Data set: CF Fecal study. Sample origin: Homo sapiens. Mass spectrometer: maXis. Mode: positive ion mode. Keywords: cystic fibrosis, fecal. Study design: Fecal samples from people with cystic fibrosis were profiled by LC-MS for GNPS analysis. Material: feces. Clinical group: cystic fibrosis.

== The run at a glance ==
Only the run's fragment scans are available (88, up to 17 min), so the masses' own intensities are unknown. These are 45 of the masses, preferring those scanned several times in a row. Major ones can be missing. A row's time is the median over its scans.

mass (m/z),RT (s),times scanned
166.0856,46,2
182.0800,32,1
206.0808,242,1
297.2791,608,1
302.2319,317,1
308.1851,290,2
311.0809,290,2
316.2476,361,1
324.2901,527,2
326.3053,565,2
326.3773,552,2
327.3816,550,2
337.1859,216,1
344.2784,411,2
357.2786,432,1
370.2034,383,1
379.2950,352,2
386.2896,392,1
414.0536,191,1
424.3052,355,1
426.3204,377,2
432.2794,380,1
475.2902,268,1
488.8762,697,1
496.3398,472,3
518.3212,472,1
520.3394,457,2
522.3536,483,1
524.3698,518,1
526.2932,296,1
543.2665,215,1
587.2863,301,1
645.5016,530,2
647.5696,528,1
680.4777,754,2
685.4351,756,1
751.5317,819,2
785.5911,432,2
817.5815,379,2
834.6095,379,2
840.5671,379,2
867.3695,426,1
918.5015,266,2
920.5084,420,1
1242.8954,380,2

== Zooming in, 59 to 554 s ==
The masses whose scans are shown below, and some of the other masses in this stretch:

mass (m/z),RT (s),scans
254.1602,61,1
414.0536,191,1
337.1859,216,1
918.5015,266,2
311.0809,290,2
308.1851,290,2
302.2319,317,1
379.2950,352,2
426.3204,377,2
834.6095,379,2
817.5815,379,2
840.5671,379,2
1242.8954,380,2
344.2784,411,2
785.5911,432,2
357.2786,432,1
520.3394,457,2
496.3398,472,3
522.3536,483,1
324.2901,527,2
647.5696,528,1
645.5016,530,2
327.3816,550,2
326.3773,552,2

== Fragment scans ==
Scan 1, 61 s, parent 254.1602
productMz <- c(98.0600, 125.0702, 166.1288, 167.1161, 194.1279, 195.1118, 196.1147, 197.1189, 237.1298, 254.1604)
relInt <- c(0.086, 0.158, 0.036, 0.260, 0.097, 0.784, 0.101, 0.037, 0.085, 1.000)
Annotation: [M+H]+ of C11H19N5O2; a weak lead is Verpacamide A, NC(N)=NCCCC1NC(=O)C2CCCN2C1=O or something close to it. Class: Carboxylic acids and derivatives.
Peak formulas, by exact mass: 98.0600 C5H8NO+ (loss of C6H12N4O) | 125.0702 C6H9N2O+ (loss of C5H11N3O) | 167.1161 C7H13N5+• | 194.1279 C10H16N3O+ (loss of CH4N2O) | 195.1118 C10H15N2O2+ (loss of CH5N3) | 254.1604 C11H20N5O2+ precursor

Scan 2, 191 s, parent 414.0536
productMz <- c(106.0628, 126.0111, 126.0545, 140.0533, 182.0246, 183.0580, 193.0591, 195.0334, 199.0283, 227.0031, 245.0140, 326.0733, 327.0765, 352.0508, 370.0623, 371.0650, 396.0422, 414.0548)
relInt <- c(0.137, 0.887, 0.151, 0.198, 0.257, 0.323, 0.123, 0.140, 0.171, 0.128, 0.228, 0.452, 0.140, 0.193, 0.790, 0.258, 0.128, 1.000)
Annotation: [M+H]+ of C14H15N5O6S2; a weak lead is CC1OC(=O)C2=C1CSC(C(NC(=O)C(=NO)c1csc(N)n1)C(=O)O)N2 or something close to it.
Ranked candidates for C14H15N5O6S2 [M+H]+: CC1OC(=O)C2=C1CSC(C(NC(=O)C(=NO)c1csc(N)n1)C(=O)O)N2: 0.23 | not listed: 0.77
Peak formulas, by exact mass: 126.0111 C4H4N3S+ | 126.0545 C6H8NO2+ | 140.0533 C7H10NS+ | 183.0580 C8H11N2OS+ | 195.0334 C7H7N4OS+ | 326.0733 C12H16N5O2S2+ (loss of C2O4) | 352.0508 C13H14N5O3S2+ (loss of CH2O3) | 370.0623 C13H16N5O4S2+ (loss of CO2) | 396.0422 C14H14N5O5S2+ (loss of H2O) | 414.0548 C14H16N5O6S2+ precursor

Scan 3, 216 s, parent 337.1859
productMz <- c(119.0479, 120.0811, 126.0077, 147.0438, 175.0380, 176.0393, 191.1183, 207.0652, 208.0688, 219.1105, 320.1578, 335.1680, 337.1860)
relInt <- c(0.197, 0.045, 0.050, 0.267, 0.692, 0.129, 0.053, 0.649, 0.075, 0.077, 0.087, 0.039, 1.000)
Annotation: Tentatively Sinapoylagmatine, COc1cc(C=CC(=O)NCCCCN=C(N)N)cc(OC)c1O (C16H24N4O4, [M+H]+). Class: Cinnamic acids and derivatives.
Ranked candidates for C16H24N4O4 [M+H]+: Sinapoylagmatine, COc1cc(C=CC(=O)NCCCCN=C(N)N)cc(OC)c1O: 0.64 | not listed: 0.36
Peak formulas, by exact mass: 119.0479 C8H7O+ | 120.0811 C8H10N+ | 147.0438 C9H7O2+ (loss of C7H18N4O2) | 175.0380 C10H7O3+ (loss of C6H18N4O) | 191.1183 C11H15N2O+ (loss of C5H10N2O3) | 207.0652 C11H11O4+ (loss of C5H14N4) | 320.1578 C16H22N3O4+ (loss of NH3) | 337.1860 C16H25N4O4+ precursor

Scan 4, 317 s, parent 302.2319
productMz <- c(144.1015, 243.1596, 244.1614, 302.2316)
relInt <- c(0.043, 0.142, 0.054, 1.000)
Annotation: Likely the lipid CAR 9:0 (C16H31NO4, [M+H]+).
Peak formulas, by exact mass: 144.1015 C7H14NO2+ (loss of C9H18O2) | 243.1596 C13H23O4+ (loss of C3H9N) | 302.2316 C16H32NO4+ precursor

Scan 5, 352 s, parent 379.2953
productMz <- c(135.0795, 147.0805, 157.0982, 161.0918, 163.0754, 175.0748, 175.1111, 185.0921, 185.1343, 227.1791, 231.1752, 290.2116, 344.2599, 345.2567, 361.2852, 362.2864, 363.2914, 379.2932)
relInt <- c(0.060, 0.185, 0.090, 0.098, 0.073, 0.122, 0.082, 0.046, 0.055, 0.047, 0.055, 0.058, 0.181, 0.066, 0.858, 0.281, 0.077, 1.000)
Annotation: C22H39N2O3+; most likely C22H38N2O3 as [M+H]+. No structure assigned.
Peak formulas, by exact mass: 135.0795 C9H11O+ | 147.0805 C10H11O+ | 161.0918 C6H13N2O3+ | 163.0754 C10H11O2+ | 175.0748 C11H11O2+ | 175.1111 C12H15O+ | 185.0921 C8H13N2O3+ (loss of C14H26) | 231.1752 C16H23O+ (loss of C6H16N2O2) | 290.2116 C18H28NO2+ (loss of C4H11NO) | 344.2599 C22H34NO2+ (loss of H2O + NH3) | 361.2852 C22H37N2O2+ (loss of H2O) | 379.2932 C22H39N2O3+ precursor

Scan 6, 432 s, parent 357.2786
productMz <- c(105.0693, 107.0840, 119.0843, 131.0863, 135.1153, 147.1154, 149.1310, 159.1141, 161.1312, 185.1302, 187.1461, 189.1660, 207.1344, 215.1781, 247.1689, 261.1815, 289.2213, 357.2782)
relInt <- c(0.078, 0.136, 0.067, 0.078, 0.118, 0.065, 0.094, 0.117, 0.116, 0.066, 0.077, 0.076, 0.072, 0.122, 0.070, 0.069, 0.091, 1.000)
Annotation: Ion formula C24H37O2+; adduct and structure open.

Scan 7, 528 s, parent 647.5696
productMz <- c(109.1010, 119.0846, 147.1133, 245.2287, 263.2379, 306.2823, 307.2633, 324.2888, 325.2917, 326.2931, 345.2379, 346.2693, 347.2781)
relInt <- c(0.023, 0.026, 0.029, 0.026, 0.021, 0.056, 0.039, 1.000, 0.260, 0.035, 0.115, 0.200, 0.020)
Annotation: A weak lead: NAE 18:2, C20H37NO2, [2M+H]+. This ion alone may not settle the call.
Peak formulas, by exact mass: 324.2888 C20H38NO2+

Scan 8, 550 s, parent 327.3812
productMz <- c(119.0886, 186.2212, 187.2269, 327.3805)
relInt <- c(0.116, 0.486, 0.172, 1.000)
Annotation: Likely Didecyl-dimethylammonium, CCCCCCCCCC[N+](C)(C)CCCCCCCCCC or a close isomer (C22H48N, [M]+). Class: Organonitrogen compounds. What was isolated is the M+1 isotope of that ion.

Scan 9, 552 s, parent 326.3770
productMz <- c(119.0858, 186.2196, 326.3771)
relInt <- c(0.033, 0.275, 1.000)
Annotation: Ion formula C22H48N+; adduct and structure open. This scan alone may not settle the call.

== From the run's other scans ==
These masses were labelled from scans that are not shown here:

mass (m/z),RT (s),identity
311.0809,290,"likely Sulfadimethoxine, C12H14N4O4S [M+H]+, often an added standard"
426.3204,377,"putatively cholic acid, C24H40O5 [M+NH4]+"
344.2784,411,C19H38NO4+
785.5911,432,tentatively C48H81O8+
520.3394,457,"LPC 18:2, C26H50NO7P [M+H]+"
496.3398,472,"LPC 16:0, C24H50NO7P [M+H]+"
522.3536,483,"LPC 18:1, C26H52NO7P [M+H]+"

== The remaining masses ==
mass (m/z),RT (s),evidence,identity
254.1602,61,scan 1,"tentatively Verpacamide A or an isomer, C11H19N5O2 [M+H]+"
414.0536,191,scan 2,"tentatively CC1OC(=O)C2=C1CSC(C(NC(=O)C(=NO)c1csc(N)n1)C(=O)O)N2 or an isomer, C14H15N5O6S2 [M+H]+"
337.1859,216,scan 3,"tentatively Sinapoylagmatine, C16H24N4O4 [M+H]+"
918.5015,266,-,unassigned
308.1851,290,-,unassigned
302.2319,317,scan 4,"likely CAR 9:0, C16H31NO4 [M+H]+"
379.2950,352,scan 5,probably C22H38N2O3 [M+H]+
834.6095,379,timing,probably [2M+NH4]+ of the molecule that gives 426.3204 (putatively cholic acid)
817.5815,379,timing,probably [2M+H]+ of the molecule that gives 426.3204 (putatively cholic acid)
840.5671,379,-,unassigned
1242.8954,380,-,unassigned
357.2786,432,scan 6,probably C24H37O2+
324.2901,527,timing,probably [M+H]+ of the molecule that gives 647.5696 (tentatively NAE 18:2)
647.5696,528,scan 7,"tentatively NAE 18:2, C20H37NO2 [2M+H]+"
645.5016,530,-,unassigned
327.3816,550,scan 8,perhaps an isotope peak of C22H48N+
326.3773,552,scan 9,probably C22H48N+

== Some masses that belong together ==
- At 377 s, 3 masses probably come from one molecule, putatively cholic acid (C24H40O5): 426.3204 [M+NH4]+, 817.5815 [2M+H]+ and 834.6095 [2M+NH4]+.
- At 528 s, 2 masses probably come from one molecule, tentatively NAE 18:2 (C20H37NO2): 647.5696 [2M+H]+ and 324.2901 [M+H]+.